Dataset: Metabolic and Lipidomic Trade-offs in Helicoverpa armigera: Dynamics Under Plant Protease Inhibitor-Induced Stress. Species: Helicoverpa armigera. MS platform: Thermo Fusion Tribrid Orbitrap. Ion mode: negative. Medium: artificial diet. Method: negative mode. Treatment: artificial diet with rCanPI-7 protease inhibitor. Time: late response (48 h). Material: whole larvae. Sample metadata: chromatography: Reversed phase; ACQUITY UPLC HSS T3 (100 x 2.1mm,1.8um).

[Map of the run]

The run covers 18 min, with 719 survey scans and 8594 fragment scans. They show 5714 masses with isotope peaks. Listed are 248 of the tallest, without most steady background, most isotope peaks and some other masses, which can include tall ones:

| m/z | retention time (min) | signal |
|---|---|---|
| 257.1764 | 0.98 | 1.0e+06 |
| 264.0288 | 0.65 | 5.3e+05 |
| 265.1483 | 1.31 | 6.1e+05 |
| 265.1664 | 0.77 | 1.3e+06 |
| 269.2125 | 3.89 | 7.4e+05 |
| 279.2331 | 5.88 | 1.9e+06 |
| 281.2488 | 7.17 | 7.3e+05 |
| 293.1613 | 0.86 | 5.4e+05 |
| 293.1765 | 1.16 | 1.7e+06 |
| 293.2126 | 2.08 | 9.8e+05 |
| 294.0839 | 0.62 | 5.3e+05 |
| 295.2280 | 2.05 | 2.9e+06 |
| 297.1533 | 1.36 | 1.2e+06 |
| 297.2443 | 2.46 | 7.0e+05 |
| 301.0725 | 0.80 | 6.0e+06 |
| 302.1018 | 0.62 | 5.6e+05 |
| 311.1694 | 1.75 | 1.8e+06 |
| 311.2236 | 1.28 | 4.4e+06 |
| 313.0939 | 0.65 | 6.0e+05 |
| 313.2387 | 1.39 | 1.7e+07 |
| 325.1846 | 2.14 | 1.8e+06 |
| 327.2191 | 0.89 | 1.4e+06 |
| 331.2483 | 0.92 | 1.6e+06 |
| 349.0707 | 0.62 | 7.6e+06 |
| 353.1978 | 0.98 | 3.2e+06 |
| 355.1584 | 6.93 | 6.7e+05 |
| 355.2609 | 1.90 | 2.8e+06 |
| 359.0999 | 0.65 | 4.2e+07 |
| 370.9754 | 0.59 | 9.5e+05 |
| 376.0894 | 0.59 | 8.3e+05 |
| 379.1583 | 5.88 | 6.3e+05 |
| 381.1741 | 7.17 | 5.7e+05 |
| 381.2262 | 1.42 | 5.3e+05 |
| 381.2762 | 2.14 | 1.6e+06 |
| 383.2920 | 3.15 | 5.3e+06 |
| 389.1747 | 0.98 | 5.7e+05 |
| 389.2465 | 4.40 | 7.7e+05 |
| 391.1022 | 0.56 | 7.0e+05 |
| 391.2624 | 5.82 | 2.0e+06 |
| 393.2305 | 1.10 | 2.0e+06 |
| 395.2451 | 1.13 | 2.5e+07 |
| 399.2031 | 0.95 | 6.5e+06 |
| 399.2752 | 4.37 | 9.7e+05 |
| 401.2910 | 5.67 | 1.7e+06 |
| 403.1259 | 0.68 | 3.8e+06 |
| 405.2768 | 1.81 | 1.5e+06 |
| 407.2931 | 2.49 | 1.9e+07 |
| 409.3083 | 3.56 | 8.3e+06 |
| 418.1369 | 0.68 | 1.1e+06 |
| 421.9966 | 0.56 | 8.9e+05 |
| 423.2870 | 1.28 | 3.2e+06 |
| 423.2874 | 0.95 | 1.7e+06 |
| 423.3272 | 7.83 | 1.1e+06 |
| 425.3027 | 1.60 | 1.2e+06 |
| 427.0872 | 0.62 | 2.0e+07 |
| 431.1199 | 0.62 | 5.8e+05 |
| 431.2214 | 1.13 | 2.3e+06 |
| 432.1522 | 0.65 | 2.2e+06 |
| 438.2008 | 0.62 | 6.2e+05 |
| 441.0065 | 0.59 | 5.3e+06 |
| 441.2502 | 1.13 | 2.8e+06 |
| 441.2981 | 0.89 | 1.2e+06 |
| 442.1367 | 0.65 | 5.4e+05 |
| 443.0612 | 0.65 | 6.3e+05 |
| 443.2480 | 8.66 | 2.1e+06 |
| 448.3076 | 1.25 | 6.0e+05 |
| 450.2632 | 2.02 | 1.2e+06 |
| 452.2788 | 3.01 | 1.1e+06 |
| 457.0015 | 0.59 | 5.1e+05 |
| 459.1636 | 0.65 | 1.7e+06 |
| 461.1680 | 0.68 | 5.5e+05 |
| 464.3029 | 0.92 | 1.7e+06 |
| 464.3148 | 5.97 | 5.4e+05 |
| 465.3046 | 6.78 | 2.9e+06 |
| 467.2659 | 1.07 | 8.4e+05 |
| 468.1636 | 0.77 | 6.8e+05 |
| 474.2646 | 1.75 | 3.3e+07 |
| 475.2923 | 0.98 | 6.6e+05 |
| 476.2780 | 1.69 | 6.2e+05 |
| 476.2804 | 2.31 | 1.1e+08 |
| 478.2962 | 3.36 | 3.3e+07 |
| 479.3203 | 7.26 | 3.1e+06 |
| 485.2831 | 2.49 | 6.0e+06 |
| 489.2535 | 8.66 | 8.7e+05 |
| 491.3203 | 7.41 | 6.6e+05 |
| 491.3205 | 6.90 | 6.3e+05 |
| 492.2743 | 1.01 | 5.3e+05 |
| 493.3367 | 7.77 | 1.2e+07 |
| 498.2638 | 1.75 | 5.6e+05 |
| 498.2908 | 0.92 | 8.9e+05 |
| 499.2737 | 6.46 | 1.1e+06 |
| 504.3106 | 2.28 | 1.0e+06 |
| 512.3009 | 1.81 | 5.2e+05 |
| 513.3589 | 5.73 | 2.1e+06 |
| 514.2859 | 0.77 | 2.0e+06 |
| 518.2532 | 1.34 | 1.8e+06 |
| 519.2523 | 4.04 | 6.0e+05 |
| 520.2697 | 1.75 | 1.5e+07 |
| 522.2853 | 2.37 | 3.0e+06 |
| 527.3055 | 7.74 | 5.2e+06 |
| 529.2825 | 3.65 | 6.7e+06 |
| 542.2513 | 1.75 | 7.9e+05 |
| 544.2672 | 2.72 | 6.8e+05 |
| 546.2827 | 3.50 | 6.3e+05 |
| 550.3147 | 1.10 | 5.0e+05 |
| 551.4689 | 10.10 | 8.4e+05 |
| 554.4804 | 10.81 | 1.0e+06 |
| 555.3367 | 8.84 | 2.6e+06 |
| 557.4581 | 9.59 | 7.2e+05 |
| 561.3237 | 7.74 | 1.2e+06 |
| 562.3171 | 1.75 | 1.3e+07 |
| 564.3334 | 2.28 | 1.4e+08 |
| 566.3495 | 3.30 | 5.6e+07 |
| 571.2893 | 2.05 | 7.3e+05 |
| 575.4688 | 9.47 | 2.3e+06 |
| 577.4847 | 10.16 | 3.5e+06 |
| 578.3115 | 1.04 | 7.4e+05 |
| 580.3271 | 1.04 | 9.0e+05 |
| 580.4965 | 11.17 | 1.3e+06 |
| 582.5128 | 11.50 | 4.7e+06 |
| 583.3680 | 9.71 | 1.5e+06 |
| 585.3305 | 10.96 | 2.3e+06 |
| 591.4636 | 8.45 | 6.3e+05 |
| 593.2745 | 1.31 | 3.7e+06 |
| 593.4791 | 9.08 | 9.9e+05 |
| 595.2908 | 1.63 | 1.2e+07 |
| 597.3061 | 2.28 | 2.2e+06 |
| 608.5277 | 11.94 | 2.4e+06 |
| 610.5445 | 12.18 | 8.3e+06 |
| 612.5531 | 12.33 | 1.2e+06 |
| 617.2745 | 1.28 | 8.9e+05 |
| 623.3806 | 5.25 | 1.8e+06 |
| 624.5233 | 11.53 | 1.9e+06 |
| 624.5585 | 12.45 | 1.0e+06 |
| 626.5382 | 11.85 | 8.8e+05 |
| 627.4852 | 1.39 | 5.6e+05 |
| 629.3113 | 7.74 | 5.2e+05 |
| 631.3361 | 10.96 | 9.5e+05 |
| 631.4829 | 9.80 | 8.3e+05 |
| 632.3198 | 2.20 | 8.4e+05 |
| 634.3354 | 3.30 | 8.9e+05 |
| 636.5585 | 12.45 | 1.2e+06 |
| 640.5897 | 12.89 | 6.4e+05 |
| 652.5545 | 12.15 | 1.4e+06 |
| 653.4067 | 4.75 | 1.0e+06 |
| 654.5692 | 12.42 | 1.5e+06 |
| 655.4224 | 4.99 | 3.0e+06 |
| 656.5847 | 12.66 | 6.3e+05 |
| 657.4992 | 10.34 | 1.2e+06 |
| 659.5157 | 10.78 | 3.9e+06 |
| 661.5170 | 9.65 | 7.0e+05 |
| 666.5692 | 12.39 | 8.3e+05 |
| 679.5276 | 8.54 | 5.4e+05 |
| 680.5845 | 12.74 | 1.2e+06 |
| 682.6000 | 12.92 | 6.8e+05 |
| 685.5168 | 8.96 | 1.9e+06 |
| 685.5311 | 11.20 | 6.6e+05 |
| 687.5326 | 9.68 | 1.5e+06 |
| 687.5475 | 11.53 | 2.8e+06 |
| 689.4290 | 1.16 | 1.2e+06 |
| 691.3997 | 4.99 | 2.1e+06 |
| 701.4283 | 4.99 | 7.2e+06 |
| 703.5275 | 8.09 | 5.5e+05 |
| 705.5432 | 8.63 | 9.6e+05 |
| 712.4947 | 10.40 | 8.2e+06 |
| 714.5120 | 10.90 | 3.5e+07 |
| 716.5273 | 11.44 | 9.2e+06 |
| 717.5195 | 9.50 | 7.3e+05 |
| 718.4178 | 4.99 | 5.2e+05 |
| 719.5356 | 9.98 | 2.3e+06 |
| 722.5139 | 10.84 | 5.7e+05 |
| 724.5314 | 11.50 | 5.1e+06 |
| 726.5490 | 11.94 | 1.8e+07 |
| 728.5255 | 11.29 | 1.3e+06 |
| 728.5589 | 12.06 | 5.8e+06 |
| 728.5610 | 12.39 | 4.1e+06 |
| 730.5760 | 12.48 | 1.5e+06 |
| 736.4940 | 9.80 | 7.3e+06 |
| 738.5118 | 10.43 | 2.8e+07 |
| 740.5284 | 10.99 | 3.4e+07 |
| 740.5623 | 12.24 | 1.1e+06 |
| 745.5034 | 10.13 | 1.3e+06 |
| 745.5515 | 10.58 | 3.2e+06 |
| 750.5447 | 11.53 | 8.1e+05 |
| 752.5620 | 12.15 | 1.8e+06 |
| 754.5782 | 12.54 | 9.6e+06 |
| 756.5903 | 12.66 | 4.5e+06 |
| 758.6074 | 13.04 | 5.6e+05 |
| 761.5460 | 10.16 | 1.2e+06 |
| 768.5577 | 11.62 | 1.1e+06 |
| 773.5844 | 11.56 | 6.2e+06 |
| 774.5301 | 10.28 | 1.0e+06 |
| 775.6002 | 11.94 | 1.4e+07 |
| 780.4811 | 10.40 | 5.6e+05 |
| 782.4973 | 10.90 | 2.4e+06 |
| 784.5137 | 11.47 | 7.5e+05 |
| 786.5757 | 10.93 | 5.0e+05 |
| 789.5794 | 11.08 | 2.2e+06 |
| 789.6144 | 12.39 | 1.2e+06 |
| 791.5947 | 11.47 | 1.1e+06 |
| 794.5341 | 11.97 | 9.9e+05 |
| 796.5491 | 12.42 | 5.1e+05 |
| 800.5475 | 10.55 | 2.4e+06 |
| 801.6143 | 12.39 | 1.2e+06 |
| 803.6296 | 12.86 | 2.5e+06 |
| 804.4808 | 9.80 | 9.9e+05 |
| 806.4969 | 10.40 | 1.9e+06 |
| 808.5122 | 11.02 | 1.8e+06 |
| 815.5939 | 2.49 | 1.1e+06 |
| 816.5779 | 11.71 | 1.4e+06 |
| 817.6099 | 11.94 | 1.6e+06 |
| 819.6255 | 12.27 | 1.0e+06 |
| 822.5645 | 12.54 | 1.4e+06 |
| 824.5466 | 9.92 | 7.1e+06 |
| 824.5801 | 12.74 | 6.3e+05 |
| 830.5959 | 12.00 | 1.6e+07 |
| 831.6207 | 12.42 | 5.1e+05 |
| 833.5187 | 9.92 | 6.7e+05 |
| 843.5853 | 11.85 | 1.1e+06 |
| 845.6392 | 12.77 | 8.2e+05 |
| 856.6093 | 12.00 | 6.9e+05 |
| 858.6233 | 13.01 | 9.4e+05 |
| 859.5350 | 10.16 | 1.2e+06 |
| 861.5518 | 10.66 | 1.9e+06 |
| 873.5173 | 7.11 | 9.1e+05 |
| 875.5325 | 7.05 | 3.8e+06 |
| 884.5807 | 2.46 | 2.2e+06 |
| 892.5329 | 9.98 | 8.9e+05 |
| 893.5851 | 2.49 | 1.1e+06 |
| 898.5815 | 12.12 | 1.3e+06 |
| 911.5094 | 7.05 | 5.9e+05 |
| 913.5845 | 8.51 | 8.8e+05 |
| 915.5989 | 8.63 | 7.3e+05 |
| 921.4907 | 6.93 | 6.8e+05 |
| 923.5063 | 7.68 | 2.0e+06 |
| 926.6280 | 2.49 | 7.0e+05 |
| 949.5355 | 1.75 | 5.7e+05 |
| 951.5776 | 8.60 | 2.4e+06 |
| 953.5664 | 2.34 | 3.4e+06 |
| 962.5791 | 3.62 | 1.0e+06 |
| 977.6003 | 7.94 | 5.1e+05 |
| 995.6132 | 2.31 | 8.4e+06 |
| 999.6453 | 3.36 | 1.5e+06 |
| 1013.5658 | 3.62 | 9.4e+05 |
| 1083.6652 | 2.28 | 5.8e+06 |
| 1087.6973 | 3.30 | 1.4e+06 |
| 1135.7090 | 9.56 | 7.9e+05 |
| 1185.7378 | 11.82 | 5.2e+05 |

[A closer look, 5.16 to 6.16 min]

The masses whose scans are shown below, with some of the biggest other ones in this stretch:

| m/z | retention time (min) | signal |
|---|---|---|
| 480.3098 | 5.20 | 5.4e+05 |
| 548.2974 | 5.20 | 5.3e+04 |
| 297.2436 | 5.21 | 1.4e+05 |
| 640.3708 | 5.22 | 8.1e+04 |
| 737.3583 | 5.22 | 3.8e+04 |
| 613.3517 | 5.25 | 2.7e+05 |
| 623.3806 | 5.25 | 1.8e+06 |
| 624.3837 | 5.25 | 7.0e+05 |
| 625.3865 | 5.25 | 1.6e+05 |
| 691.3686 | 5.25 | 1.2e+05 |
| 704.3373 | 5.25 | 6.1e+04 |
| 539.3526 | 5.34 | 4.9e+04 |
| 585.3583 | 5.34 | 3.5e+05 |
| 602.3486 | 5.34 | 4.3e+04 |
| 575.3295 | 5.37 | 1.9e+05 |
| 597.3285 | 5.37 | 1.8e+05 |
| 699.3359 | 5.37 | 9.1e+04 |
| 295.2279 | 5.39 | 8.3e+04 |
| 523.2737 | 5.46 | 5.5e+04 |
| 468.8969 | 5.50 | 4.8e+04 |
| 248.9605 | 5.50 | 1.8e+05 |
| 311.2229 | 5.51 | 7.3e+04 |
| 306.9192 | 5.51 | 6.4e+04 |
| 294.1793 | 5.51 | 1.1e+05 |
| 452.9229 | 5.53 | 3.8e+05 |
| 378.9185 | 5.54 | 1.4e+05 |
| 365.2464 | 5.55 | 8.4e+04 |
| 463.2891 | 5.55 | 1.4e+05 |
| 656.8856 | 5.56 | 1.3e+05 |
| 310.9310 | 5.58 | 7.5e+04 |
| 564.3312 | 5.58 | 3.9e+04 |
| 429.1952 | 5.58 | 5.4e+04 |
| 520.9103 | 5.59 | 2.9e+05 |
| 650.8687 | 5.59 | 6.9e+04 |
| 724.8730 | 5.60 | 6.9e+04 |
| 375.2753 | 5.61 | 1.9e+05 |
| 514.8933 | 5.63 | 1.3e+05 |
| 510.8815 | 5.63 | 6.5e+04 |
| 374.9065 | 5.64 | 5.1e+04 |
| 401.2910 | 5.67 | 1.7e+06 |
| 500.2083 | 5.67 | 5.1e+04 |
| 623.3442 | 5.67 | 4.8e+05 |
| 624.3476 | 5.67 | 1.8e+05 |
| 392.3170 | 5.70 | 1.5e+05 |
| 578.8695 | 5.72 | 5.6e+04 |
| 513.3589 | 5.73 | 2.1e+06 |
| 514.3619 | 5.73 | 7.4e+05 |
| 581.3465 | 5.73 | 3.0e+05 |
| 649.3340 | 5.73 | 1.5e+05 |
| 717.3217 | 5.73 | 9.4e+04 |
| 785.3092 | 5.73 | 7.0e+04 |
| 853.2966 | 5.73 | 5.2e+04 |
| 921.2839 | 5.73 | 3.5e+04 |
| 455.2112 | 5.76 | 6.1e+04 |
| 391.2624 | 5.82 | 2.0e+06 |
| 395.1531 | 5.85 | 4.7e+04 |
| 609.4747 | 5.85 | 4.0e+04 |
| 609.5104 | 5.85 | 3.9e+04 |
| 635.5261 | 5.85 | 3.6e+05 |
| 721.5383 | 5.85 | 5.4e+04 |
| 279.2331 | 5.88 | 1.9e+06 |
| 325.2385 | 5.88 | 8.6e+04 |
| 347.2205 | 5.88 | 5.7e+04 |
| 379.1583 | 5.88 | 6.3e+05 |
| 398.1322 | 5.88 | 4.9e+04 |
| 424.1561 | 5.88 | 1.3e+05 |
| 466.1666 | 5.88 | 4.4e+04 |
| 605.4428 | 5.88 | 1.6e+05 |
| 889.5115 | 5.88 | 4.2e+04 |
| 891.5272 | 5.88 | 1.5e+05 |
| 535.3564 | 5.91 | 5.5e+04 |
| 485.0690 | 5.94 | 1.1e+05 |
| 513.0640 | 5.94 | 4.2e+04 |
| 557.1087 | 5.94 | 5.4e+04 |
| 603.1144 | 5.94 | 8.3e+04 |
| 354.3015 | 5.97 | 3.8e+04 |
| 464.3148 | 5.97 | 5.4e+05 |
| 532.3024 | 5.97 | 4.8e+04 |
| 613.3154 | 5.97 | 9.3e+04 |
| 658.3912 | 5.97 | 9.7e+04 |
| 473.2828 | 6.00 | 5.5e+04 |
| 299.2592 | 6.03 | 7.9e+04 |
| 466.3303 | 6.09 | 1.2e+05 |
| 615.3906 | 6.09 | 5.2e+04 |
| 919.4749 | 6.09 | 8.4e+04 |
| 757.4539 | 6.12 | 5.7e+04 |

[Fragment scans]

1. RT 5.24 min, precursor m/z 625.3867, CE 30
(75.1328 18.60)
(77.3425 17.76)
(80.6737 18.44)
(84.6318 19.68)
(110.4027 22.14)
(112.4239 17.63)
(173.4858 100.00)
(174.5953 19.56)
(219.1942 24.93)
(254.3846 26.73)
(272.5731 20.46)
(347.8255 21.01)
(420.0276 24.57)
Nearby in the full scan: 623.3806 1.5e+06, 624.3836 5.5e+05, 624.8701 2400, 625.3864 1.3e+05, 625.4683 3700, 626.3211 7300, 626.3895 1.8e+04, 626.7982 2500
Ion formula probably C34H55O10-. The selected precursor is its M+2 isotope peak.

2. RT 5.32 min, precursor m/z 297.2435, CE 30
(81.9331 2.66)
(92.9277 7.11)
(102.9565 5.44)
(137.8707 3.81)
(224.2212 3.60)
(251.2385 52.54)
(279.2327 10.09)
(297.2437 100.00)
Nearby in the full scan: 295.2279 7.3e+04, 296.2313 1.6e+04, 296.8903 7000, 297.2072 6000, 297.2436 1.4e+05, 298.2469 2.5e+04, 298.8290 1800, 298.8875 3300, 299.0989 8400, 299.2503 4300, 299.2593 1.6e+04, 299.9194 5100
Ion formula probably C18H33O3-. Possibly formed in the source.
Peak formulas, by exact mass: 297.2437 = C18H33O3- (precursor); 279.2327 = C18H31O2-; 251.2385 = C17H31O-

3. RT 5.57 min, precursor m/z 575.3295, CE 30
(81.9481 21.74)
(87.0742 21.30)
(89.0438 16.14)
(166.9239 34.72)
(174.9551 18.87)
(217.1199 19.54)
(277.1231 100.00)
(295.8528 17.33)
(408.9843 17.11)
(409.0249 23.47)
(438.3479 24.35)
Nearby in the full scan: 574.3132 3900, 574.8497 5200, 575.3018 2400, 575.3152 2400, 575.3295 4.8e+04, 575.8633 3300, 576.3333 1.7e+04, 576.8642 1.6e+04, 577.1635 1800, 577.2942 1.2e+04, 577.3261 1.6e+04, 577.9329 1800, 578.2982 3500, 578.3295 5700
C29H52ClN2O5S-; most likely C29H52N2O5S as [M+Cl]-. No structure assigned. A better scan would help confirm this.
Structure candidates for C29H52N2O5S [M+Cl]-, most likely first: CCCCCC=CCC=CCCCCCCCC(=O)SCCNC(=O)CCNC(=O)C(O)C(C)(C)CO (in silico), p=14%; something else, p=86%
Peak formulas, by exact mass: 438.3479 = C25H46N2O4-•; 217.1199 = C9H17N2O4-; 174.9551 = C4ClN2O4-; 89.0438 = C4H9S-

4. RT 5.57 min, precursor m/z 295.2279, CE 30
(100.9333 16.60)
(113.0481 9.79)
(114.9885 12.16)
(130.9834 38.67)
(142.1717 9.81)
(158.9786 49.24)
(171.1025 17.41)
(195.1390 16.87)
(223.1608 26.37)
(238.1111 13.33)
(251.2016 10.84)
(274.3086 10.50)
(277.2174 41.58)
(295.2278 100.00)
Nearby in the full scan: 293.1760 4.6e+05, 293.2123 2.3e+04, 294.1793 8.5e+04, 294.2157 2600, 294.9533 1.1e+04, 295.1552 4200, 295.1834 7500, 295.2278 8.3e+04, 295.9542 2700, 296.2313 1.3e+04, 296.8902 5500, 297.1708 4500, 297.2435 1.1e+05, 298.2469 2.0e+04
The ion is C18H31O3-.

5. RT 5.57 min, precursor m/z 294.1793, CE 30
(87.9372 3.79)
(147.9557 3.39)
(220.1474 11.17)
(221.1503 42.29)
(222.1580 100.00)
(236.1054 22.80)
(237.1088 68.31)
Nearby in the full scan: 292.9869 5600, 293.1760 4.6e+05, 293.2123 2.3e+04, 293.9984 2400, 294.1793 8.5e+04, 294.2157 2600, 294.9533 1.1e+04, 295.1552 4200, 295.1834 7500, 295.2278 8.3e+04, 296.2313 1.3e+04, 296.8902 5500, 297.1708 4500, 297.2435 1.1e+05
The ion is C17H25O4-. The selected precursor is its M+1 isotope peak.

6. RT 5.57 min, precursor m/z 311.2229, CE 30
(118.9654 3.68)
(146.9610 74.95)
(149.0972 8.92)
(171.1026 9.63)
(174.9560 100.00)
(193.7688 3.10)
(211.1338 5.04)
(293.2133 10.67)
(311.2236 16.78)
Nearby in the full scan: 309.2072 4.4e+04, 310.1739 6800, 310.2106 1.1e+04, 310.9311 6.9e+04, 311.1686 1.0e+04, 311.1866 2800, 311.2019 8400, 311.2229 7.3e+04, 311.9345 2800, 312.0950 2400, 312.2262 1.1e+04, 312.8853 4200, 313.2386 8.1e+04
Ion formula probably C18H31O4-. Much of the strong signal is not assigned to this ion. The spectrum may be mixed.

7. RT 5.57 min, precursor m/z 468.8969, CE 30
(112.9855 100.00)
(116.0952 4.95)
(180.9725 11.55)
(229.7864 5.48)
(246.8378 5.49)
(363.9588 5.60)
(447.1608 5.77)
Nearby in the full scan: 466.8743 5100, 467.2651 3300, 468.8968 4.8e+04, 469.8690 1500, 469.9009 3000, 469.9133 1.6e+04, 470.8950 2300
Reads as inorganic or metal-containing ion.

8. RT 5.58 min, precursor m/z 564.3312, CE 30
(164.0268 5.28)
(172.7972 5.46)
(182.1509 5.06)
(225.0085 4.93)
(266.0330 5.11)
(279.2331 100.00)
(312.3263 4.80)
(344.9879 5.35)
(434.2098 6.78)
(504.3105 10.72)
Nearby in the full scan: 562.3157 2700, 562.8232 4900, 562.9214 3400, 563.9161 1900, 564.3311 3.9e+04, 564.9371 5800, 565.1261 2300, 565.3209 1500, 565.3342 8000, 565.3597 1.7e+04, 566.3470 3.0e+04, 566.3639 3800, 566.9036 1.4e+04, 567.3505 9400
[M+HCOO]- of LPC 18:2, C26H50NO7P (rule-based lipid annotation).
Peak formulas, by exact mass: 504.3105 = C25H47NO7P-; 312.3263 = C20H42NO-; 279.2331 = C18H31O2-

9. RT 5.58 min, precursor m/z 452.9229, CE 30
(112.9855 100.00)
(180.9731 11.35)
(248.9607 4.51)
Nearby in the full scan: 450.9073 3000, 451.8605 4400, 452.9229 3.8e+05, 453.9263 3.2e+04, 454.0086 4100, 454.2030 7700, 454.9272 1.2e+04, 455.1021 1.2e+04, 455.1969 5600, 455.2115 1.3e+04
Likely salt cluster ion: C7H7O14Na6-.

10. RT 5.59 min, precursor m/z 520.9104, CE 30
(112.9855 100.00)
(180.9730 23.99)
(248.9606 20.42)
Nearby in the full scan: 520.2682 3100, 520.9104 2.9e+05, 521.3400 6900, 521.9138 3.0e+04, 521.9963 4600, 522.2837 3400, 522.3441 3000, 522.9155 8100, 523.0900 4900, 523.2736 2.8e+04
Reads as inorganic or metal-containing ion.

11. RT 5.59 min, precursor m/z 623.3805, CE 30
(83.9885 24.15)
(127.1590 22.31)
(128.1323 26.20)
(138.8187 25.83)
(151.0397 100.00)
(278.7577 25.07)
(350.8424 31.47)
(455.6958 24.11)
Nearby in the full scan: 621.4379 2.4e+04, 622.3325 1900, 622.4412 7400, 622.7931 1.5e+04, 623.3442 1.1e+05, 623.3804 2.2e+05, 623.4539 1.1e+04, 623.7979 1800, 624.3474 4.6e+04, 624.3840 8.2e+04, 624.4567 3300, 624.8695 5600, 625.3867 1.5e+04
Ion formula probably C34H55O10-. A better scan would help confirm this. Much of the strong signal is not assigned to this ion.

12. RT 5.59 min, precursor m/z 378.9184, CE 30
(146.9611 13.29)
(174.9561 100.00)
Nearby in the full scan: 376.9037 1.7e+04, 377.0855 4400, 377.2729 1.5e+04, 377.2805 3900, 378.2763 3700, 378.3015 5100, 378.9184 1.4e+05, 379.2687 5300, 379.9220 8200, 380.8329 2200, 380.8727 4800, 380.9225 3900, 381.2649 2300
Reads as inorganic or metal-containing ion.

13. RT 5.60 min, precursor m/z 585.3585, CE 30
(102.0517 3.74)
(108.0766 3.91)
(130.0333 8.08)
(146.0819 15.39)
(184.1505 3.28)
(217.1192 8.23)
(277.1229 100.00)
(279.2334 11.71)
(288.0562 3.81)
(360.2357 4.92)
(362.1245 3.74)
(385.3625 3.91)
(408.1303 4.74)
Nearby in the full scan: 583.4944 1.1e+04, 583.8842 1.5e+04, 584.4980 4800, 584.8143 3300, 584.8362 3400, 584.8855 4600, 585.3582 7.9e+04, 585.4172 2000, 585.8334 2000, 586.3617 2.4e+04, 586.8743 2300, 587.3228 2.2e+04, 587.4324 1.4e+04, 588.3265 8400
Comes out with scan 3, and the two masses fit one molecule, C29H52N2O5S, as [M+Cl]- there and [M+HCOO]- here. That would make the ion C30H53N2O7S-.
Peak formulas, by exact mass: 360.2357 = C22H34NOS-; 279.2334 = C18H31O2-; 217.1192 = C9H17N2O4-; 146.0819 = C6H12NO3-; 130.0333 = C5H8NOS-

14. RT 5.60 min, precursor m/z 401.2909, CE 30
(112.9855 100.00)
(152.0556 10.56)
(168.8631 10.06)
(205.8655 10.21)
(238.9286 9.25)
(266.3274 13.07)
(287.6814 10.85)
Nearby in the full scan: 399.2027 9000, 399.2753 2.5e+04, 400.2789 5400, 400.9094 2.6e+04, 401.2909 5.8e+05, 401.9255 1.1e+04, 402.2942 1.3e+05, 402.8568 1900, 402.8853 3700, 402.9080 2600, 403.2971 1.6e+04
Ion formula probably C22H41O6-. Much of the strong signal is not assigned to this ion.

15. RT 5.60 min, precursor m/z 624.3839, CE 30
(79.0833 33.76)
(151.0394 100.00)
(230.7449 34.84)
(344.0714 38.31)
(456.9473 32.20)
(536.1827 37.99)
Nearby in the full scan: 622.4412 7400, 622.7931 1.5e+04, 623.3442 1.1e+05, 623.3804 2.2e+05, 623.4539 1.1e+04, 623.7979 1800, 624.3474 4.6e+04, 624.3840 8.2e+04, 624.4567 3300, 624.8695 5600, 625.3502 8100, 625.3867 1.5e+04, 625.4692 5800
Ion formula probably C34H55O10-. The selected precursor is its M+1 isotope peak.

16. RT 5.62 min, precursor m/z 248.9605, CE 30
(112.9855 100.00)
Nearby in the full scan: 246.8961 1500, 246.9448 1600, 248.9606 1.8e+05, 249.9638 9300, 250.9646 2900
Reads as inorganic or metal-containing ion.

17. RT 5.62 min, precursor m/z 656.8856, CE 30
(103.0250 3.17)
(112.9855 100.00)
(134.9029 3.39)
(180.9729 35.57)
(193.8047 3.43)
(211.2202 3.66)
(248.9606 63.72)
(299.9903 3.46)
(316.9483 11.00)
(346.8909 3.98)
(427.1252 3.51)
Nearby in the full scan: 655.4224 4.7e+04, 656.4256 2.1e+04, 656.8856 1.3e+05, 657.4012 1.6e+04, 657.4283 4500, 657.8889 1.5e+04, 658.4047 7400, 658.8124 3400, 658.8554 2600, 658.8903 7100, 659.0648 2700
Reads as inorganic or metal-containing ion.

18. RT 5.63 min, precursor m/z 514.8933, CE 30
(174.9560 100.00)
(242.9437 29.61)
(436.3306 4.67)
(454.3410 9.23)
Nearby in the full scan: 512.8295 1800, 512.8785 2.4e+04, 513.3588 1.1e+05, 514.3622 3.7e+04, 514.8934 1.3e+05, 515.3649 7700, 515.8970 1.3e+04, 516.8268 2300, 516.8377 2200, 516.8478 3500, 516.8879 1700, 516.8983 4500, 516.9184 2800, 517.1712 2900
Reads as inorganic or metal-containing ion.

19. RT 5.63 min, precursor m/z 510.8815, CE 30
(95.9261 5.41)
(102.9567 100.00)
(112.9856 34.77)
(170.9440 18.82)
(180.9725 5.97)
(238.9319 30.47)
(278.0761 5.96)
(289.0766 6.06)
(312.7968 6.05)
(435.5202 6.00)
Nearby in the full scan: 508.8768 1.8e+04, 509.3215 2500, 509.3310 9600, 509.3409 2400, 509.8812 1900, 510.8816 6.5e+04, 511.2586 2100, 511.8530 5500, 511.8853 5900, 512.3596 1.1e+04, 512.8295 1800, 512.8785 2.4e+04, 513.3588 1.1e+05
Reads as inorganic or metal-containing ion.

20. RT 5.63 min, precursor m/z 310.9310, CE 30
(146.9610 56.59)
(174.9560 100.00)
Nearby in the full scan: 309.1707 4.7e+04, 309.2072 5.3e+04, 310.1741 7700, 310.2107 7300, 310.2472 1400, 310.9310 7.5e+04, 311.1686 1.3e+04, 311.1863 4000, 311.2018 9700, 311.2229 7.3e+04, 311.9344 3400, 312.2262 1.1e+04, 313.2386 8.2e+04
Reads as inorganic or metal-containing ion. The spectrum may be mixed.

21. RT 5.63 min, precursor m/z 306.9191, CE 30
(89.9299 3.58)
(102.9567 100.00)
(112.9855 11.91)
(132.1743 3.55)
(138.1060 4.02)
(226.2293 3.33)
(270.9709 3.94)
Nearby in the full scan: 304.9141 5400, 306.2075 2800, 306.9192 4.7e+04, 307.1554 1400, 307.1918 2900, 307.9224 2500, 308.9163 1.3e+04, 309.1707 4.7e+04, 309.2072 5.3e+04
Reads as inorganic or metal-containing ion.

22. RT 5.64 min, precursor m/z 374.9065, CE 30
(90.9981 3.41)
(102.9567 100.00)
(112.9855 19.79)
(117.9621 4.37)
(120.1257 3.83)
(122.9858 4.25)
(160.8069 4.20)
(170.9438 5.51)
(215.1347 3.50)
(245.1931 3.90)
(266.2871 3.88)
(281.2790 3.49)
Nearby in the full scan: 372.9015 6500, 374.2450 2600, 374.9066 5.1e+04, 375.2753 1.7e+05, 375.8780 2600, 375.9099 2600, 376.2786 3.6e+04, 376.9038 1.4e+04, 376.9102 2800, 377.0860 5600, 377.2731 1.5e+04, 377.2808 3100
Likely salt cluster ion: C5H5O10ClNa5-. The spectrum may be mixed.

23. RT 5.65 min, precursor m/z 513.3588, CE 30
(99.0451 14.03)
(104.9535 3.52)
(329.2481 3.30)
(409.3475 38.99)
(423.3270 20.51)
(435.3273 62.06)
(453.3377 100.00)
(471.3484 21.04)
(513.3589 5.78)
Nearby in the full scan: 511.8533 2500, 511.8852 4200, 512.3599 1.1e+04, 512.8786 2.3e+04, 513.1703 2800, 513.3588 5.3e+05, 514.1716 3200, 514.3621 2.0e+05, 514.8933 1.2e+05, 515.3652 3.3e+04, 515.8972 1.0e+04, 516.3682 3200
Ion formula probably C32H49O5-.
Peak formulas, by exact mass: 513.3589 = C32H49O5- (precursor); 471.3484 = C30H47O4-; 453.3377 = C30H45O3-; 435.3273 = C30H43O2-; 423.3270 = C29H43O2-; 409.3475 = C29H45O-; 99.0451 = C5H7O2-

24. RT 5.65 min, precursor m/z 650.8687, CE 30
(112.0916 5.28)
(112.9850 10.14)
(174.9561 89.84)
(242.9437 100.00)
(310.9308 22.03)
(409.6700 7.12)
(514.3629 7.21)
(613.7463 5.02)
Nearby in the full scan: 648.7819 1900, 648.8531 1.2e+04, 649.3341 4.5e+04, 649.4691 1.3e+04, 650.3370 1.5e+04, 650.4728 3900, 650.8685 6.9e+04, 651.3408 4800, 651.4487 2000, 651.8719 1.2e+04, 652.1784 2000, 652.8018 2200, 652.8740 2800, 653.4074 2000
Reads as inorganic or metal-containing ion. A better scan would help confirm this.

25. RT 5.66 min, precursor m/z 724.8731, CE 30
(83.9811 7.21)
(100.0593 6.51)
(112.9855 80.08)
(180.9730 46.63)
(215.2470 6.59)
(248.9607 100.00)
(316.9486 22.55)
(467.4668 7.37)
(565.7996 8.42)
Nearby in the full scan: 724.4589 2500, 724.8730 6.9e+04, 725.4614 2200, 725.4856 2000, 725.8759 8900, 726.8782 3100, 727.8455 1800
Likely salt cluster ion: C11H7O18F6Na8-.

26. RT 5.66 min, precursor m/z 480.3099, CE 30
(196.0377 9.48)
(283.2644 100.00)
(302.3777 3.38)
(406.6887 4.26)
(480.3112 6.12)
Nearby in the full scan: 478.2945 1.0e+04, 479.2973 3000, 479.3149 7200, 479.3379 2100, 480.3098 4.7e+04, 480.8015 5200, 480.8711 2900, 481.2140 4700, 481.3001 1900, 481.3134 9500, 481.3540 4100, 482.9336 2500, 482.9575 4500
Probably LPE 18:0, C23H48NO7P, as [M-H]-.
Peak formulas, by exact mass: 480.3112 = C23H47NO7P- (precursor); 283.2644 = C18H35O2-; 196.0377 = C5H11NO5P-

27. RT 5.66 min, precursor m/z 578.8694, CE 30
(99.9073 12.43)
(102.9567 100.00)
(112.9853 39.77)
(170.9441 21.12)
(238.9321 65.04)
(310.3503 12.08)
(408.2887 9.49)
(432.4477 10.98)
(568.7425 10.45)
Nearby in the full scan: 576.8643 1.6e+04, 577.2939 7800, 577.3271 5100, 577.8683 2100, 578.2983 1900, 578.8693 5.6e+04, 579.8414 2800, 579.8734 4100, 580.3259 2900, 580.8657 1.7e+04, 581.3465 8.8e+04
Reads as inorganic or metal-containing ion.

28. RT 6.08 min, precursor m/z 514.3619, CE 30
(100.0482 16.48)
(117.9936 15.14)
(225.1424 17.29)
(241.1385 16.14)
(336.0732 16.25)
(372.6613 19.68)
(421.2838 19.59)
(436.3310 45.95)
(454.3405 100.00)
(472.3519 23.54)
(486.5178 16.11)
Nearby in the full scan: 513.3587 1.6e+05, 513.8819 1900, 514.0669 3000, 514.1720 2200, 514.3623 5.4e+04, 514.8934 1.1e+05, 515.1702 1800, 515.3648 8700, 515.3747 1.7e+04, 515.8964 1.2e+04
Ion formula probably C32H49O5-. The selected precursor is its M+1 isotope peak. The spectrum may be mixed.

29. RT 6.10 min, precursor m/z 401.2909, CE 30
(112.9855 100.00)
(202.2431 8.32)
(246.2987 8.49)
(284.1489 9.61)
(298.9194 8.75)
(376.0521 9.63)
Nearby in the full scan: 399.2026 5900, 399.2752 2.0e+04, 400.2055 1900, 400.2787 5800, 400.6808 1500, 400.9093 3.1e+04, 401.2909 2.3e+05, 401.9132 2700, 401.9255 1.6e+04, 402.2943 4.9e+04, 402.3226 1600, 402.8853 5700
Ion formula probably C22H41O6-. Much of the strong signal is not assigned to this ion.

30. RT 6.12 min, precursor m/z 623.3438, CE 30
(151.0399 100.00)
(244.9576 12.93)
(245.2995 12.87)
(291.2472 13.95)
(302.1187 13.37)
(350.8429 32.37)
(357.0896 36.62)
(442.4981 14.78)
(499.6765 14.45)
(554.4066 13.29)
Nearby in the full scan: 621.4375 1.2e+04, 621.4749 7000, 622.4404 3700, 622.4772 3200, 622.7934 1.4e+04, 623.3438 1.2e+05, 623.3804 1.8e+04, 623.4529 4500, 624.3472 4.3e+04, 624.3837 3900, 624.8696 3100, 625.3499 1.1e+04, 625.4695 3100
Ion formula probably C33H51O11-. A better scan would help confirm this. Much of the strong signal is not assigned to this ion.

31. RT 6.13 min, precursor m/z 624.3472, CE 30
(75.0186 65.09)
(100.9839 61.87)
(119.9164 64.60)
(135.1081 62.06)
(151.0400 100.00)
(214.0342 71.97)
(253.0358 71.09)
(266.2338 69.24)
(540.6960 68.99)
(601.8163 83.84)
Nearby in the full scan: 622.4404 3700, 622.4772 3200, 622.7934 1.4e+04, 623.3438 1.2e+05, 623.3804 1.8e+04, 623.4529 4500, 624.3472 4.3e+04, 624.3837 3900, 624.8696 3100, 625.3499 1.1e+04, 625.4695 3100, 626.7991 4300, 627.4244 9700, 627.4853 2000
Ion formula probably C33H51O11-. The selected precursor is its M+1 isotope peak.

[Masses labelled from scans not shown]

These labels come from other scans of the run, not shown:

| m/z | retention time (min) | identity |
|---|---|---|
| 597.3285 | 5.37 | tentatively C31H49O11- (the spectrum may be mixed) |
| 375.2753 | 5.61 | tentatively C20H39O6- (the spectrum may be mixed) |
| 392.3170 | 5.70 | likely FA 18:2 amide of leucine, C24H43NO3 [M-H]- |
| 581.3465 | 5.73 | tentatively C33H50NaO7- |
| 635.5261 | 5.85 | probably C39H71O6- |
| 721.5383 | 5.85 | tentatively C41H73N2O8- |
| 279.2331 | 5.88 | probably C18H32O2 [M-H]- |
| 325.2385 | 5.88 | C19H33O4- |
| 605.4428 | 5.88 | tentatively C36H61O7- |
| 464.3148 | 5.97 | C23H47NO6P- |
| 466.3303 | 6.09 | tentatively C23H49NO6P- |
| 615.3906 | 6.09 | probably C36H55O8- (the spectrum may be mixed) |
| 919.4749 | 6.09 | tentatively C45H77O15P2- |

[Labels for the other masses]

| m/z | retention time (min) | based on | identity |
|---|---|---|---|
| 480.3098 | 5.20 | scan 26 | likely LPE 18:0, C23H48NO7P [M-H]- |
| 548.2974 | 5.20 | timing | probably [M-H+HCOONa]- of the molecule that gives 480.3098 (likely LPE 18:0) |
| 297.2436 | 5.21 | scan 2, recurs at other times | tentatively C18H33O3- (perhaps background, or a peak's tail) |
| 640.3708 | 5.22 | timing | probably [M+NO3]- of the molecule that gives 623.3806 (tentatively C33H54O8) |
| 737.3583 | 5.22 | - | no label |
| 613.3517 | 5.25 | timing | probably [M+Cl]- of the molecule that gives 623.3806 (tentatively C33H54O8) |
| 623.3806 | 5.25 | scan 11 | tentatively C34H55O10- (the spectrum may be mixed), which with 613.3517, 640.3708 and 691.3686 fits [M+HCOO]- of C33H54O8 |
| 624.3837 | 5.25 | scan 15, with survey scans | probably an isotope peak of 623.3806 |
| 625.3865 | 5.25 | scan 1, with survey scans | probably an isotope peak of 623.3806 |
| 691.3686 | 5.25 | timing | probably [M+HCOO+HCOONa]- of the molecule that gives 623.3806 (tentatively C33H54O8) |
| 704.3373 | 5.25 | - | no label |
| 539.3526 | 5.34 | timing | probably [M-H]- of the molecule that gives 575.3295 (C29H52N2O5S) |
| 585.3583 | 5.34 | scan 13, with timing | probably [M+HCOO]- of the molecule that gives 575.3295 (C29H52N2O5S) |
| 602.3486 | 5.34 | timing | probably [M+NO3]- of the molecule that gives 575.3295 (C29H52N2O5S) |
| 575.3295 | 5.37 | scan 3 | probably C29H52N2O5S [M+Cl]- |
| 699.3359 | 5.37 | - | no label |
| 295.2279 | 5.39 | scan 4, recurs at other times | probably C18H31O3- (perhaps background, or a peak's tail) |
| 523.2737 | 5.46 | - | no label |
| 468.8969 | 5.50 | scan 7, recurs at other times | probably an inorganic or metal-containing ion (perhaps background, or a peak's tail) |
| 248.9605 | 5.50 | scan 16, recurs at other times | probably an inorganic or metal-containing ion (perhaps background, or a peak's tail) |
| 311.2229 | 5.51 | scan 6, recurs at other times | tentatively C18H31O4- (the spectrum may be mixed) (perhaps background, or a peak's tail) |
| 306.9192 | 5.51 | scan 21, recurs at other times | probably an inorganic or metal-containing ion (perhaps background, or a peak's tail) |
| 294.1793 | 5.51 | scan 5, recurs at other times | perhaps an isotope peak of C17H25O4- (perhaps background, or a peak's tail) |
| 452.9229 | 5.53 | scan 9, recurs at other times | probably a salt cluster ion (perhaps background, or a peak's tail) |
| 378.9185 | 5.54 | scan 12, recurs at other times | probably an inorganic or metal-containing ion (perhaps background, or a peak's tail) |
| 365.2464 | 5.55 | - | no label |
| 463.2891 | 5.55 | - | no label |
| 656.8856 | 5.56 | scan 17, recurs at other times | probably an inorganic or metal-containing ion (perhaps background, or a peak's tail) |
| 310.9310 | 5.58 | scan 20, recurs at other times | probably an inorganic or metal-containing ion (perhaps background, or a peak's tail) |
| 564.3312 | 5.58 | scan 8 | LPC 18:2, C26H50NO7P [M+HCOO]- |
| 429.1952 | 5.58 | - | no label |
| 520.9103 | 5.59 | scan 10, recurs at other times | probably an inorganic or metal-containing ion (perhaps background, or a peak's tail) |
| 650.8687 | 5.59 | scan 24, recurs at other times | probably an inorganic or metal-containing ion (perhaps background, or a peak's tail) |
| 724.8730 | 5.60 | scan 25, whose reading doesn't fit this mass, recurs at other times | no label (perhaps background, or a peak's tail) |
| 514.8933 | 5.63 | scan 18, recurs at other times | probably an inorganic or metal-containing ion (perhaps background, or a peak's tail) |
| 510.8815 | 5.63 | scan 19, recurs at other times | probably an inorganic or metal-containing ion (perhaps background, or a peak's tail) |
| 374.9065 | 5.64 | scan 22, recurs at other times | probably a salt cluster ion (perhaps background, or a peak's tail) |
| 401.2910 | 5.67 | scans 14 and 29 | tentatively C22H41O6- (the spectrum may be mixed) |
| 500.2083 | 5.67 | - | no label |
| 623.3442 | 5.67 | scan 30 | tentatively C33H51O11- (the spectrum may be mixed) |
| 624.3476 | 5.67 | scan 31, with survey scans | probably an isotope peak of 623.3442 |
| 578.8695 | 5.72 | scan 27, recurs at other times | probably an inorganic or metal-containing ion (perhaps background, or a peak's tail) |
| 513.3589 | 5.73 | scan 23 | tentatively C32H49O5- |
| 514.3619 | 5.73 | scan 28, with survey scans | probably an isotope peak of 513.3589 |
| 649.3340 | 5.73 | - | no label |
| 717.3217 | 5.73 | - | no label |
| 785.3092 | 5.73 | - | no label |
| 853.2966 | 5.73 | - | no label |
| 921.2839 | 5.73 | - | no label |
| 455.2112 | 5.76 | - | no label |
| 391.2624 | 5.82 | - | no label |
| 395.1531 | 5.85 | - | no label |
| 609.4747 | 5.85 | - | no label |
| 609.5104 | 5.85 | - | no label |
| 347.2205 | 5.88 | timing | probably [M-H+HCOONa]- of the molecule that gives 279.2331 (C18H32O2) |
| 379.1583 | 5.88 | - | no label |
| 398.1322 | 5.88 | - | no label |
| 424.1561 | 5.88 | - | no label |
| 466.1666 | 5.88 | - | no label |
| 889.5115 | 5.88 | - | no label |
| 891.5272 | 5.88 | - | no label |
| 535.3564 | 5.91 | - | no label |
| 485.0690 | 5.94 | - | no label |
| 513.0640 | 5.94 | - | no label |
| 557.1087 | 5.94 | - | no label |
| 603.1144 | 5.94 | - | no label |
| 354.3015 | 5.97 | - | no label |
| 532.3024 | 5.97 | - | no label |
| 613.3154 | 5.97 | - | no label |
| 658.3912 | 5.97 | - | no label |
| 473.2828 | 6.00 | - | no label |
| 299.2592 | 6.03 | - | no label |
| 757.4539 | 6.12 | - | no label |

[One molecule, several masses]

- At 5.20 min, 2 masses probably come from one molecule, likely LPE 18:0 (C23H48NO7P): 480.3098 [M-H]- and 548.2974 [M-H+HCOONa]-.
- At 5.25 min, 4 masses probably come from one molecule, C33H54O8: 623.3806 [M+HCOO]-, 613.3517 [M+Cl]-, 640.3708 [M+NO3]- and 691.3686 [M+HCOO+HCOONa]-.
- At 5.37 min, 4 masses probably come from one molecule, C29H52N2O5S: 575.3295 [M+Cl]-, 539.3526 [M-H]-, 585.3583 [M+HCOO]- and 602.3486 [M+NO3]-.
- At 5.88 min, 2 masses probably come from one molecule, C18H32O2: 279.2331 [M-H]- and 347.2205 [M-H+HCOONa]-.